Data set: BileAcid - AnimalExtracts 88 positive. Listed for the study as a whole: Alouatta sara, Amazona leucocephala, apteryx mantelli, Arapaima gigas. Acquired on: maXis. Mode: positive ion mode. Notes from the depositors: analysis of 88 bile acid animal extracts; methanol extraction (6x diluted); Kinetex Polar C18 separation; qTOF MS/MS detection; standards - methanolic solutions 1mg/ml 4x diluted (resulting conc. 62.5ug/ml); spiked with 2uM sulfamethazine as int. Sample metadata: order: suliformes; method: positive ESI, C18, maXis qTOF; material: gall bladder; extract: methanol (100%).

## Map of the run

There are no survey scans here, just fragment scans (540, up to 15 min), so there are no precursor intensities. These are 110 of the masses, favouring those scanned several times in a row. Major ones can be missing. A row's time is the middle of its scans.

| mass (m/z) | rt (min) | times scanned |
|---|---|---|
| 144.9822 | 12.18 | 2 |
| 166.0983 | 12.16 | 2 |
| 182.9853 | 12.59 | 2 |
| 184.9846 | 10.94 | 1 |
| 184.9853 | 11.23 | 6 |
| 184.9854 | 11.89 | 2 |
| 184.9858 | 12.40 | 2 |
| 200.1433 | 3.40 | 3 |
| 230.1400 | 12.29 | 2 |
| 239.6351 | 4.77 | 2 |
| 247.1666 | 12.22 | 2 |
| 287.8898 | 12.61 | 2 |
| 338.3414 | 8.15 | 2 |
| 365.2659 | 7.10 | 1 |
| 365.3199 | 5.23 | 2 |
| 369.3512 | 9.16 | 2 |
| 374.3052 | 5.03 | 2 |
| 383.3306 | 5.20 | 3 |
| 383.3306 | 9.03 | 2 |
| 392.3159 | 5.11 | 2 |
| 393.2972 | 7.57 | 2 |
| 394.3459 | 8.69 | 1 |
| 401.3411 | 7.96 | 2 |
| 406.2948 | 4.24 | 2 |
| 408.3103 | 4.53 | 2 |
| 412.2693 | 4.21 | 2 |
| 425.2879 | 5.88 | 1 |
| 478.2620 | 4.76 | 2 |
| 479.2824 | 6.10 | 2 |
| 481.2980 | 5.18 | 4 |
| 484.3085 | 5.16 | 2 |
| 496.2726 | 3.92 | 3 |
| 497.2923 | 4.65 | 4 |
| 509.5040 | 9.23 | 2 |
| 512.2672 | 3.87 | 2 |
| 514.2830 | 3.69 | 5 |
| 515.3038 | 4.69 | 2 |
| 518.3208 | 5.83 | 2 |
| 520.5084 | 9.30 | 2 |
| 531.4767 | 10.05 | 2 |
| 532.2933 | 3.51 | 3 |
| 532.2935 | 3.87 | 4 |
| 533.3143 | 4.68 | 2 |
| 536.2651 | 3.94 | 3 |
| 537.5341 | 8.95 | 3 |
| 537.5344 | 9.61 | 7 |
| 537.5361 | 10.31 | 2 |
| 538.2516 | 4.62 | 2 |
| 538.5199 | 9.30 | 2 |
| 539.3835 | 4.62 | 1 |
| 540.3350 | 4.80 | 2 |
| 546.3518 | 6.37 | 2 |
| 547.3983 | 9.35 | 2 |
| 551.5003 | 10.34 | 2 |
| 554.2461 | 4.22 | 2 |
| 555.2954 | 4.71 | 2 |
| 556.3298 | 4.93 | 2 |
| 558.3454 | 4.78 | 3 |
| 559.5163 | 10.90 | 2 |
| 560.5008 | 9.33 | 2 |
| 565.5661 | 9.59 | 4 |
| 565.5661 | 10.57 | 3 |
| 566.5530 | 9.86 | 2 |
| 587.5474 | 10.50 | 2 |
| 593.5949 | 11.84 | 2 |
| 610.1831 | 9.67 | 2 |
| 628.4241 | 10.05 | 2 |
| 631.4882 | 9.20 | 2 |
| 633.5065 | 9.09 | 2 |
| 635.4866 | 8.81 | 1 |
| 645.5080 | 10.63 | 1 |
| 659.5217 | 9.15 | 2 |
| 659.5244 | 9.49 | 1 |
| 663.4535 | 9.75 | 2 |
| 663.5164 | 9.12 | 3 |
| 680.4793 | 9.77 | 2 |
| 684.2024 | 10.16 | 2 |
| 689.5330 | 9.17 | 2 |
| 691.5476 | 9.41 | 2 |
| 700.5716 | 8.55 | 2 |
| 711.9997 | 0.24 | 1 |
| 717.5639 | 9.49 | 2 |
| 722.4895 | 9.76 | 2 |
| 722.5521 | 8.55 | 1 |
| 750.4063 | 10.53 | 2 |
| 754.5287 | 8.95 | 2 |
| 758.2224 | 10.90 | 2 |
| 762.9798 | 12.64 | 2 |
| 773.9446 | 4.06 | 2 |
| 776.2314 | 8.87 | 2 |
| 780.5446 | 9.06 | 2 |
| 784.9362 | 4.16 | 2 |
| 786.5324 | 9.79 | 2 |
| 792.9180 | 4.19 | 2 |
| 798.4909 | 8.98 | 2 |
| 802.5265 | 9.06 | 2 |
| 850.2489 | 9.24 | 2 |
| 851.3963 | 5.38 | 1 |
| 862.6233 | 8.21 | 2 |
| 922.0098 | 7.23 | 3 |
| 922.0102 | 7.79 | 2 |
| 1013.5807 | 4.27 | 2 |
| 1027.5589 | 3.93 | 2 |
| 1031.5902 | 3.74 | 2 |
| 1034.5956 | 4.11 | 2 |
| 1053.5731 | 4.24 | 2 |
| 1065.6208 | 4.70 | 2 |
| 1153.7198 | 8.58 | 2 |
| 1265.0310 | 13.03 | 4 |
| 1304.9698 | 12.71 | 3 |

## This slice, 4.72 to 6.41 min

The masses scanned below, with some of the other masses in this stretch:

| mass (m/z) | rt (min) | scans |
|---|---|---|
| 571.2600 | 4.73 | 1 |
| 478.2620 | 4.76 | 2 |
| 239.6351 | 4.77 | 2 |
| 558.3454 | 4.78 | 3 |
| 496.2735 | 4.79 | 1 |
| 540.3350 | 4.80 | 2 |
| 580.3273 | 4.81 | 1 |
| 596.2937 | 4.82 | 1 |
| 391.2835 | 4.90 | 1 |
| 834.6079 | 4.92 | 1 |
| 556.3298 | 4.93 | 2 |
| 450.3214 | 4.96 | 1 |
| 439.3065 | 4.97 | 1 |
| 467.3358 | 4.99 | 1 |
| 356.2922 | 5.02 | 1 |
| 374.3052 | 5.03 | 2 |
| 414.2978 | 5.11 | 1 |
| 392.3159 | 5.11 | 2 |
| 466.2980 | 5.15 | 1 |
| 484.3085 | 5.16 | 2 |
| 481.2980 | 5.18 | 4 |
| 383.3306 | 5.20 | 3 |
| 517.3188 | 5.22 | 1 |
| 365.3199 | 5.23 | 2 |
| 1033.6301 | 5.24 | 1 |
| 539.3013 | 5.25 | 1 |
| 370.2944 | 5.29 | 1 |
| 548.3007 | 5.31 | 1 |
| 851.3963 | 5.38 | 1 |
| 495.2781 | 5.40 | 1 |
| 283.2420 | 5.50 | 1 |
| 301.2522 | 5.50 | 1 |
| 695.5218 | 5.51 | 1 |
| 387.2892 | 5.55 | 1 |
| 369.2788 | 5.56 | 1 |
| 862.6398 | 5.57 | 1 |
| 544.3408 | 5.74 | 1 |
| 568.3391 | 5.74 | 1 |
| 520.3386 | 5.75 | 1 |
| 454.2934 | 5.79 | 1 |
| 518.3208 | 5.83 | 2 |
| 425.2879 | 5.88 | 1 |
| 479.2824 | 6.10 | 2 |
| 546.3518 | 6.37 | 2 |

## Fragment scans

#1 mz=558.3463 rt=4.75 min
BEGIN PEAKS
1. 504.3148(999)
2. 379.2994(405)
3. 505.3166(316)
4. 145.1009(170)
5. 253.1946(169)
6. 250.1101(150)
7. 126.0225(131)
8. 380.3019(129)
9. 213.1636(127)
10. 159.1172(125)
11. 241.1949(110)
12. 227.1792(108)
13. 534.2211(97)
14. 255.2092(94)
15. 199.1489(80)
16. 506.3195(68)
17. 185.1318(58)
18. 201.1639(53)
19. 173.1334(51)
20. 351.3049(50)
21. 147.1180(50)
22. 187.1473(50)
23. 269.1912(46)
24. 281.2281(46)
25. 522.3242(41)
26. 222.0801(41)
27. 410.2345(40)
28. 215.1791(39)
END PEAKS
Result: [M+H]+ of C29H51NO7S; a weak lead is CC(CCCC(C)C1CCC2C3C(O)CC4CC(O)CCC4(C)C3CC(O)C12C)C(=O)NCCS(=O)(=O)O or something close to it.
Peak formulas, by exact mass: 522.3242: C29H48NO5S+ loss of 2 H2O; 504.3148: C29H46NO4S+ loss of 3 H2O; 379.2994: C27H39O+; 351.3049: C26H39+; 253.1946: C19H25+; 250.1101: C10H20NO4S+; 241.1949: C18H25+; 227.1792: C17H23+; 222.0801: C8H16NO4S+; 213.1636: C16H21+; 201.1639: C15H21+; 199.1489: C15H19+; 187.1473: C14H19+; 185.1318: C14H17+; 159.1172: C12H15+; 145.1009: C11H13+; 126.0225: C2H8NO3S+
Ranked candidates for C29H51NO7S [M+H]+: CC(CCCC(C)C1CCC2C3C(O)CC4CC(O)CCC4(C)C3CC(O)C12C)C(=O)NCCS(=O)(=O)O (0.27); CC(CCCC(C)C1C(O)CC2C3C(O)CC4CC(O)CCC4(C)C3CCC21C)C(=O)NCCS(=O)(=O)O (in silico) (0.06); CC(CCCC(C)C1CCC2C3C(O)CC4CC(O)CC(O)C4(C)C3CCC12C)C(=O)NCCS(=O)(=O)O (0.05); other (0.62)

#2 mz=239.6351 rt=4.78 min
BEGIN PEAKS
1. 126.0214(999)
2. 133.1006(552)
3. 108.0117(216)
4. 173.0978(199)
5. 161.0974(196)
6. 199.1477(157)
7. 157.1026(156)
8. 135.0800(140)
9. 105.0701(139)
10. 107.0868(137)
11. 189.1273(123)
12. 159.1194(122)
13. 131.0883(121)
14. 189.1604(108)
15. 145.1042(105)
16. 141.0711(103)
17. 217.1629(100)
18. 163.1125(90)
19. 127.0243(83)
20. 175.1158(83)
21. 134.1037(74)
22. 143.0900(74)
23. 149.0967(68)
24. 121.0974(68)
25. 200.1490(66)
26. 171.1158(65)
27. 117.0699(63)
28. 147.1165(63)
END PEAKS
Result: No annotation.

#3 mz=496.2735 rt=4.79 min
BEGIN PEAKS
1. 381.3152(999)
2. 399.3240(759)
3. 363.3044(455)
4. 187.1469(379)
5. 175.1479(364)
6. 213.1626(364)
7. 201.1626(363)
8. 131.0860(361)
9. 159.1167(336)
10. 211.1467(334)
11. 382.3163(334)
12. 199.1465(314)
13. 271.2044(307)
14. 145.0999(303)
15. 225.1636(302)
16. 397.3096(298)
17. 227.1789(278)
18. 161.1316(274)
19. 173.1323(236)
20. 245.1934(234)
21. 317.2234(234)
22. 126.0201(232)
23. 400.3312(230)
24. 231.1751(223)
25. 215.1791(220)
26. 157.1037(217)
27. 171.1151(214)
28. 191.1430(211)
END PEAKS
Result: Fragments with one fitting formula: 173.1323 C13H17+, 159.1167 C12H15+, 131.0860 C10H11+.

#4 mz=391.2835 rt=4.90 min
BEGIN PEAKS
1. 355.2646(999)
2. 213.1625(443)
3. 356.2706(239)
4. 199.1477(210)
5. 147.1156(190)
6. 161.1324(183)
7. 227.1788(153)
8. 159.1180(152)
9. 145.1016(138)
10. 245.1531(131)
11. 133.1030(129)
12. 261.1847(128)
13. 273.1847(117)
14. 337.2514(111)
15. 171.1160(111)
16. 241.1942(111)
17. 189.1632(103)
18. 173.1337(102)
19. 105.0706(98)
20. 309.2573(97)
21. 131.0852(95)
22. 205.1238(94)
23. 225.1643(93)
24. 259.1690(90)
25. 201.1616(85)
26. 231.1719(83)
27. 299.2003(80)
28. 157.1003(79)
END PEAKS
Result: The ion is C24H39O4+.

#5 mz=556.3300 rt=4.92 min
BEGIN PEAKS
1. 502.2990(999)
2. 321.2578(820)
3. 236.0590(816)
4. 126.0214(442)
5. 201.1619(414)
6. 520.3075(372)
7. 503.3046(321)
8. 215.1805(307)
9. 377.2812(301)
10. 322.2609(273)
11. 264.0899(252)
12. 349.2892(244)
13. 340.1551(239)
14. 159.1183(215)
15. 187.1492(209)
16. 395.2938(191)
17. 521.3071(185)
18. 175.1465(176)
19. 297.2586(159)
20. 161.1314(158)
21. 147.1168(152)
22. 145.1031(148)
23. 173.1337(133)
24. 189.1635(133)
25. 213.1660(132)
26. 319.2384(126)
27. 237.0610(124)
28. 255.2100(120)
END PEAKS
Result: Ion C29H50NO7S+, likely [M+H]+ of C29H49NO7S; structure open.
Peak formulas, by exact mass: 520.3075: C29H46NO5S+ loss of 2 H2O; 502.2990: C29H44NO4S+ loss of 3 H2O; 395.2938: C27H39O2+; 349.2892: C26H37+; 297.2586: C22H33+; 264.0899: C10H18NO5S+; 255.2100: C19H27+; 236.0590: C8H14NO5S+; 213.1660: C13H25S+; 189.1635: C14H21+; 161.1314: C12H17+; 147.1168: C11H15+; 126.0214: C2H8NO3S+
Ranked candidates for C29H49NO7S [M+H]+: CC(C(=O)CCC(C)C1CCC2C3C(O)CC4CC(O)CCC4(C)C3CCC12C)C(=O)NCCS(=O)(=O)O (in silico) (0.23); other (0.77)

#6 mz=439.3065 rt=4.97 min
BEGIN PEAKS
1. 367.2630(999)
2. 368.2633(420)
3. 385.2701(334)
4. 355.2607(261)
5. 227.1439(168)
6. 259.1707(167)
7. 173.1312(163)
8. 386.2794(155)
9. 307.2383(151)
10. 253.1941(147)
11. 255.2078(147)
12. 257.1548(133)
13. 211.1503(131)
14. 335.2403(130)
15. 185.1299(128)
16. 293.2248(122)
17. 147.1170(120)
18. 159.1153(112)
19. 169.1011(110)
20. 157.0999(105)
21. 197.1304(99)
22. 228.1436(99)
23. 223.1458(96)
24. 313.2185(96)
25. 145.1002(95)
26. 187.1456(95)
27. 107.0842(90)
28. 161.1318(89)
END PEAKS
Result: Fragments with one fitting formula: 169.1011 C13H13+, 161.1318 C12H17+, 147.1170 C11H15+.

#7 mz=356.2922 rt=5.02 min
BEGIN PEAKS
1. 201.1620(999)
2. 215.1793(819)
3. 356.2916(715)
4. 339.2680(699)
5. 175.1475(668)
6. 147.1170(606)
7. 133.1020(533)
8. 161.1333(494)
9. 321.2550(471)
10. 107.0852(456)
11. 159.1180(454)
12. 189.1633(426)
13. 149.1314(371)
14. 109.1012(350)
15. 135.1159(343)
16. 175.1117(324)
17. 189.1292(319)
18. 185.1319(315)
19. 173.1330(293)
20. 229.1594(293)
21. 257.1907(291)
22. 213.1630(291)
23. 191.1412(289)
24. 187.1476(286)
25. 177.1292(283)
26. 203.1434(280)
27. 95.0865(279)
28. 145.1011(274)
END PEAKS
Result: Mass differences fit H2O + NH3 to 321.2550. Fragments with one fitting formula: 147.1170 C11H15+, 145.1011 C11H13+, 109.1012 C8H13+, 107.0852 C8H11+.

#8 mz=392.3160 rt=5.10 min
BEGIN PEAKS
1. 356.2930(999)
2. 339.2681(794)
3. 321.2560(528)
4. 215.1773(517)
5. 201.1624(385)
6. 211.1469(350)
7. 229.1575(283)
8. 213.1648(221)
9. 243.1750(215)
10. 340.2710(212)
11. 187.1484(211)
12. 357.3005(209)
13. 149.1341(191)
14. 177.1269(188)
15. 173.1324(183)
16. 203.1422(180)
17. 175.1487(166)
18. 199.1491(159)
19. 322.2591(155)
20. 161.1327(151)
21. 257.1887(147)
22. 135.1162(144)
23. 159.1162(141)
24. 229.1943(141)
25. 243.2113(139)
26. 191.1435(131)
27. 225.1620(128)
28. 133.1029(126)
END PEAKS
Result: The ion is C24H42NO3+.

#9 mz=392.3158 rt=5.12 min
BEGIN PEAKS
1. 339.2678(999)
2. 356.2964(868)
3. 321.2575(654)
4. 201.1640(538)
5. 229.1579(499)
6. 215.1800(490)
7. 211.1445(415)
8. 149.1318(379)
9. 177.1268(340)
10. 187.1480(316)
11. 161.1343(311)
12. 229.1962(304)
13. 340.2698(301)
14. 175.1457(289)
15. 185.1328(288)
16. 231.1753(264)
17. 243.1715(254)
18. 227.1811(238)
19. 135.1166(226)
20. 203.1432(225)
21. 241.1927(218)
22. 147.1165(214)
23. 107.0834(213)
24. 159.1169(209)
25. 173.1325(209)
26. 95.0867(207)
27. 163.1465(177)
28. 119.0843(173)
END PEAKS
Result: The ion is C24H42NO3+. This scan alone may not settle the call.

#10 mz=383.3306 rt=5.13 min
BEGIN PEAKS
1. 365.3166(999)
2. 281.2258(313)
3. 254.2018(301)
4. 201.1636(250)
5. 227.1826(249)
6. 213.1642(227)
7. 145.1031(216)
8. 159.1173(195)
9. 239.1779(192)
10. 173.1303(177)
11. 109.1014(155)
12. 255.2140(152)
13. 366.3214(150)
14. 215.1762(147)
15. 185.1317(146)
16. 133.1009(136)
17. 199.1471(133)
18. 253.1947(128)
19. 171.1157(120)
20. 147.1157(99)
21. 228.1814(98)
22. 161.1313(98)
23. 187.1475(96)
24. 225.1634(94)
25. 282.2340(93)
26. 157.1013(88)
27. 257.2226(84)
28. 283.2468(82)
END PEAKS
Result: The ion is C27H43O+. This scan alone may not settle the call.

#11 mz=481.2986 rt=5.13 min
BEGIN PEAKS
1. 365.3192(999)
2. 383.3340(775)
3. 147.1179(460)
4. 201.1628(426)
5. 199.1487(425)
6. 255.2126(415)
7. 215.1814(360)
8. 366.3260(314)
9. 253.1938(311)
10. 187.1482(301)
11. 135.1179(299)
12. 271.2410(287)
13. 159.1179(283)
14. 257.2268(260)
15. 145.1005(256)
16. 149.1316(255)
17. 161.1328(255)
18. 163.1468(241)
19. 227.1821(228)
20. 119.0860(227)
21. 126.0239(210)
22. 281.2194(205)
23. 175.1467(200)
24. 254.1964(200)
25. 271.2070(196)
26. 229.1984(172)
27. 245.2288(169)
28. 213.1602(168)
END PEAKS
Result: Best ion formula, uncertain: C27H45O5S+. This scan alone may not settle the call.

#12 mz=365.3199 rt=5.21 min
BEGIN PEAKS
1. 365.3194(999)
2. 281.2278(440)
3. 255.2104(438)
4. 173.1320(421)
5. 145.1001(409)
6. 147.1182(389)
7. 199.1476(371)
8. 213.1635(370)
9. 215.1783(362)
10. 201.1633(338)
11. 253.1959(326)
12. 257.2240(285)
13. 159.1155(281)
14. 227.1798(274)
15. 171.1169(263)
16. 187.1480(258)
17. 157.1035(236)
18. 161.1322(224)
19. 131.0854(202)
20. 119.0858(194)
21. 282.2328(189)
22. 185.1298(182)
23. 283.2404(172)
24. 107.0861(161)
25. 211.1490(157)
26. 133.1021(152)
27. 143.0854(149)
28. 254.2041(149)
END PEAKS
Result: Best ion formula, uncertain: C27H41+. May be an in-source fragment.
Peak formulas, by exact mass: 365.3194: C27H41+ (precursor); 255.2104: C19H27+; 227.1798: C17H23+; 215.1783: C16H23+; 213.1635: C16H21+; 201.1633: C15H21+; 199.1476: C15H19+; 187.1480: C14H19+; 173.1320: C13H17+; 171.1169: C13H15+; 161.1322: C12H17+; 145.1001: C11H13+; 143.0854: C11H11+; 133.1021: C10H13+; 131.0854: C10H11+; 119.0858: C9H11+; 107.0861: C8H11+

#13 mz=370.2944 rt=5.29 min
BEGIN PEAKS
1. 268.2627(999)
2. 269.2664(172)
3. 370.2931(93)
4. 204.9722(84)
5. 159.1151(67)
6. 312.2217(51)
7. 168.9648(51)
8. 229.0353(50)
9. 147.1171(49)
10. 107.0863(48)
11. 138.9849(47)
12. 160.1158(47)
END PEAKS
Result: Formula candidates: C21H40NO4+ 0.39.

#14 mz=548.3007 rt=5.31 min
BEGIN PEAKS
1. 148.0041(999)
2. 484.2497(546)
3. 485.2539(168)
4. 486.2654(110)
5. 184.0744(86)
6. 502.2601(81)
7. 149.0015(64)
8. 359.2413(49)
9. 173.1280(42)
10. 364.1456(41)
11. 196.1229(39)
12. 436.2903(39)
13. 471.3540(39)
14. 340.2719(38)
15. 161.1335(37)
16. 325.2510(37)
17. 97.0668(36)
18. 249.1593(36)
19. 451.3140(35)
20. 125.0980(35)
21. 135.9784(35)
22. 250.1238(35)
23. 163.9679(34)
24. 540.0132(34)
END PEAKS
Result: Best ion formula, uncertain: C28H47NNaO6S+.
Peak formulas, by exact mass: 502.2601: C26H41NNaO5S+ loss of C2H6O; 148.0041: C2H7NNaO3S+
Ranked candidates for C28H47NO6S [M+Na]+: CC(CCC=CC(=O)NCCS(=O)(=O)O)C1CCC2C3C(O)CC4CC(O)CCC4(C)C3CCC12C (0.10); other (0.90)

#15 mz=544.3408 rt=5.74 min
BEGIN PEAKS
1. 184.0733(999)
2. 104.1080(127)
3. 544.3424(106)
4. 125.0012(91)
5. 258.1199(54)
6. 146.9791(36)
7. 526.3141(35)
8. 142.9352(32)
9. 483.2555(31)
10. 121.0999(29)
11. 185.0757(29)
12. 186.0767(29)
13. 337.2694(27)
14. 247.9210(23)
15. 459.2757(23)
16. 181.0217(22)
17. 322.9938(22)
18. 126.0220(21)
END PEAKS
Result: Ion C28H51NO7P+, likely [M+H]+ of C28H50NO7P; structure open. This scan alone may not settle the call.
Peak formulas, by exact mass: 544.3424: C28H51NO7P+ (precursor); 184.0733: C5H15NO4P+

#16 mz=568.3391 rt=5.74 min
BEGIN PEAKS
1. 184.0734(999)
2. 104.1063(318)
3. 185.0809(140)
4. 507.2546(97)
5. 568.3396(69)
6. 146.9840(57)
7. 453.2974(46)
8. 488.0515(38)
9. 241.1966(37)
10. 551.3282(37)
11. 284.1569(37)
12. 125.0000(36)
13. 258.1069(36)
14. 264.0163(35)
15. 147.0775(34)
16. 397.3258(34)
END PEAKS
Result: Probably LPC 22:6, C30H50NO7P, as [M+H]+.
Peak formulas, by exact mass: 568.3396: C30H51NO7P+ (precursor); 453.2974: C22H46O7P+; 185.0809: C9H13O4+; 184.0734: C5H15NO4P+; 146.9840: C4H4O4P+; 104.1063: C5H14NO+

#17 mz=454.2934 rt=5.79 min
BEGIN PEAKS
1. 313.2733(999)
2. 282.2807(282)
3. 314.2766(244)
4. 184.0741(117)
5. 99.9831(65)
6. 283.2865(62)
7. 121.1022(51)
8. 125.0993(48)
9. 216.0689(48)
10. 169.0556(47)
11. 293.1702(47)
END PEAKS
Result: The ion is C21H45NO7P+. This scan alone may not settle the call.
Peak formulas, by exact mass: 313.2733: C19H37O3+; 184.0741: C5H15NO4P+

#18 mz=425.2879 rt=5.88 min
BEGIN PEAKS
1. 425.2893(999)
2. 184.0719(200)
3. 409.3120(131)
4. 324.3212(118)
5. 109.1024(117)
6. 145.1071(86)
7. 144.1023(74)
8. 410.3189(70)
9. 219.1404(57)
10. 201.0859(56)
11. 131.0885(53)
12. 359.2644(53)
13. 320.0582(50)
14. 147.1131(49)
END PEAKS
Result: Fragments with one fitting formula: 147.1131 C6H15N2O2+, 144.1023 C7H14NO2+.

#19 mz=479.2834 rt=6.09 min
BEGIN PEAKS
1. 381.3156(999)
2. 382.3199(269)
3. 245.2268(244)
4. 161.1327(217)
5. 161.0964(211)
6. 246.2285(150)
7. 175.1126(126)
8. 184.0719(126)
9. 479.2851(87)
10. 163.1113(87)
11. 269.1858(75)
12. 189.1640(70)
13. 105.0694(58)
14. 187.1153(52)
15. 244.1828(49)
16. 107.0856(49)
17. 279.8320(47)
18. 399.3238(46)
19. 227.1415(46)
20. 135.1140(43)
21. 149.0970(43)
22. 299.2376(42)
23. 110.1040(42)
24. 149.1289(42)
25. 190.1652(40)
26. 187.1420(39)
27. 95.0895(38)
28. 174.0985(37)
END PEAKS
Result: Fragments with one fitting formula: 163.1113 C11H15O+, 161.1327 C12H17+, 105.0694 C8H9+.

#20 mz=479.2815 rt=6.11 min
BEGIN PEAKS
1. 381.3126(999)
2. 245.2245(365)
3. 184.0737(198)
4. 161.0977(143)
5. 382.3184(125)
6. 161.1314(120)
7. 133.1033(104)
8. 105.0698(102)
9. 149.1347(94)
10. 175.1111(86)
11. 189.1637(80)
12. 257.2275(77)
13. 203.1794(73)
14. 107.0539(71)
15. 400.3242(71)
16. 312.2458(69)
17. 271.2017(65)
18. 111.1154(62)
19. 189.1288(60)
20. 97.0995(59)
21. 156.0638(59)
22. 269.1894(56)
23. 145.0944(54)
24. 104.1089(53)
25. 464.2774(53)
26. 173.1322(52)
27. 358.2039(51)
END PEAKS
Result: Best ion formula, uncertain: C27H43O5S+.

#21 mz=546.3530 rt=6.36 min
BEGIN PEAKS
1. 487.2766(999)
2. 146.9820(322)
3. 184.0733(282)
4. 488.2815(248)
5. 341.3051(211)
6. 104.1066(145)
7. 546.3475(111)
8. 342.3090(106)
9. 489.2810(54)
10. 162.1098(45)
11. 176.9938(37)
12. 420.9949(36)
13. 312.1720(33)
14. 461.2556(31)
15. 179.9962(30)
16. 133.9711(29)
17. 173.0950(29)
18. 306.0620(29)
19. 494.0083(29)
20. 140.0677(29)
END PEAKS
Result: The ion is C26H54NNaO7P+. This scan alone may not settle the call.

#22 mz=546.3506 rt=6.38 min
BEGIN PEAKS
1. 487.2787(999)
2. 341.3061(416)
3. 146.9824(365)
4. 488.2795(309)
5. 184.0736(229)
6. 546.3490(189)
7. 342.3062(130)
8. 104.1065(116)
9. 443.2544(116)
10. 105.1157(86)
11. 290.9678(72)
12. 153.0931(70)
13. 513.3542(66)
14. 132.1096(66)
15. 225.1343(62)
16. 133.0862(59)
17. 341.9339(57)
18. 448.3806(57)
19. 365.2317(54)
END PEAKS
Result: A weak lead: LPC 18:0, C26H54NO7P, [M+Na]+.
Peak formulas, by exact mass: 546.3490: C26H54NNaO7P+ (precursor); 487.2787: C23H45NaO7P+ loss of C3H9N; 443.2544: C21H41NaO6P+; 146.9824: C2H5NaO4P+; 104.1065: C5H14NO+

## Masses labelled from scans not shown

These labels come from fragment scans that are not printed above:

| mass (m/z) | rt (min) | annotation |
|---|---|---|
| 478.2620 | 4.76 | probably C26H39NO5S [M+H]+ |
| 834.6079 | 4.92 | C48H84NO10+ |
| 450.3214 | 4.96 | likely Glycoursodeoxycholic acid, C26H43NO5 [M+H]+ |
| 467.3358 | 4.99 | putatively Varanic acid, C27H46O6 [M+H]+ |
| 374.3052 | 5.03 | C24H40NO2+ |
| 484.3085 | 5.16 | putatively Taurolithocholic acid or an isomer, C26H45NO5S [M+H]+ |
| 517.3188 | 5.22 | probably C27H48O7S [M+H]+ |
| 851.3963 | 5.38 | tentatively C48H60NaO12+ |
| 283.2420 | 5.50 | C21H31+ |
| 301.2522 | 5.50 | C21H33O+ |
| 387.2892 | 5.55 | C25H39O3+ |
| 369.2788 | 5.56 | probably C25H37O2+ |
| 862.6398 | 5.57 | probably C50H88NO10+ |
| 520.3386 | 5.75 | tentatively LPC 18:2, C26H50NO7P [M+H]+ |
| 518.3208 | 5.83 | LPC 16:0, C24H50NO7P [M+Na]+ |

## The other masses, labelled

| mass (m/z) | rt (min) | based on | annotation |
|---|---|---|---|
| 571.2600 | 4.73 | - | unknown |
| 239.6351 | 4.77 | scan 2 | unknown |
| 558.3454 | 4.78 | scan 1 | tentatively CC(CCCC(C)C1CCC2C3C(O)CC4CC(O)CCC4(C)C3CC(O)C12C)C(=O)NCCS(=O)(=O)O or an isomer, C29H51NO7S [M+H]+ |
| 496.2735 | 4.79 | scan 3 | unknown |
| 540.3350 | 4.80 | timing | probably [M+H-H2O]+ of the molecule that gives 558.3454 (C29H51NO7S) |
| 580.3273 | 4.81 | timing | probably [M+Na]+ of the molecule that gives 558.3454 (C29H51NO7S) |
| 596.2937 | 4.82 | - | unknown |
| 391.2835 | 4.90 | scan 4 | probably C24H39O4+ |
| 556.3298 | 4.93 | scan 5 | probably C29H49NO7S [M+H]+ |
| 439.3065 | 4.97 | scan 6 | unknown |
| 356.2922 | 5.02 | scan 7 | unknown |
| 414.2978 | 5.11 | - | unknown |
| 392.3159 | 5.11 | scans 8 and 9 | probably C24H42NO3+ |
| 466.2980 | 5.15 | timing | probably [M+H-H2O]+ of the molecule that gives 484.3085 (putatively Taurolithocholic acid or an isomer) |
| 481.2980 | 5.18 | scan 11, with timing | probably [M+H-2H2O]+ of the molecule that gives 517.3188 (C27H48O7S) |
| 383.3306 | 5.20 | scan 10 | probably C27H43O+ |
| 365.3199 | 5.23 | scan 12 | tentatively C27H41+ |
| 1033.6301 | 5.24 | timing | probably [2M+H]+ of the molecule that gives 517.3188 (C27H48O7S) |
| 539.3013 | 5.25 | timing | probably [M+Na]+ of the molecule that gives 517.3188 (C27H48O7S) |
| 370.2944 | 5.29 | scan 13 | unknown |
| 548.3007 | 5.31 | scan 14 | tentatively C28H47NNaO6S+ |
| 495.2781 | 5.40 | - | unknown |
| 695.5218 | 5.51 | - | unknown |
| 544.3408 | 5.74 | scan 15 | probably C28H50NO7P [M+H]+ |
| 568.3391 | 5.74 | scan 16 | likely LPC 22:6, C30H50NO7P [M+H]+ |
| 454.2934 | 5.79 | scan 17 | probably C21H45NO7P+ |
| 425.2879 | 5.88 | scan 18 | unknown |
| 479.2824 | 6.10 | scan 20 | tentatively C27H43O5S+ |
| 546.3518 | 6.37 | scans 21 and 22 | tentatively LPC 18:0, C26H54NO7P [M+Na]+ |

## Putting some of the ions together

- At 4.78 min, 3 masses probably come from one molecule, tentatively CC(CCCC(C)C1CCC2C3C(O)CC4CC(O)CCC4(C)C3CC(O)C12C)C(=O)NCCS(=O)(=O)O or an isomer (C29H51NO7S): 558.3454 [M+H]+, 580.3273 [M+Na]+ and 540.3350 [M+H-H2O]+.
- At 5.16 min, 2 masses probably come from one molecule, putatively Taurolithocholic acid or an isomer (C26H45NO5S): 484.3085 [M+H]+ and 466.2980 [M+H-H2O]+.
- At 5.22 min, 4 masses probably come from one molecule, C27H48O7S: 517.3188 [M+H]+, 539.3013 [M+Na]+, 481.2980 [M+H-2H2O]+ and 1033.6301 [2M+H]+.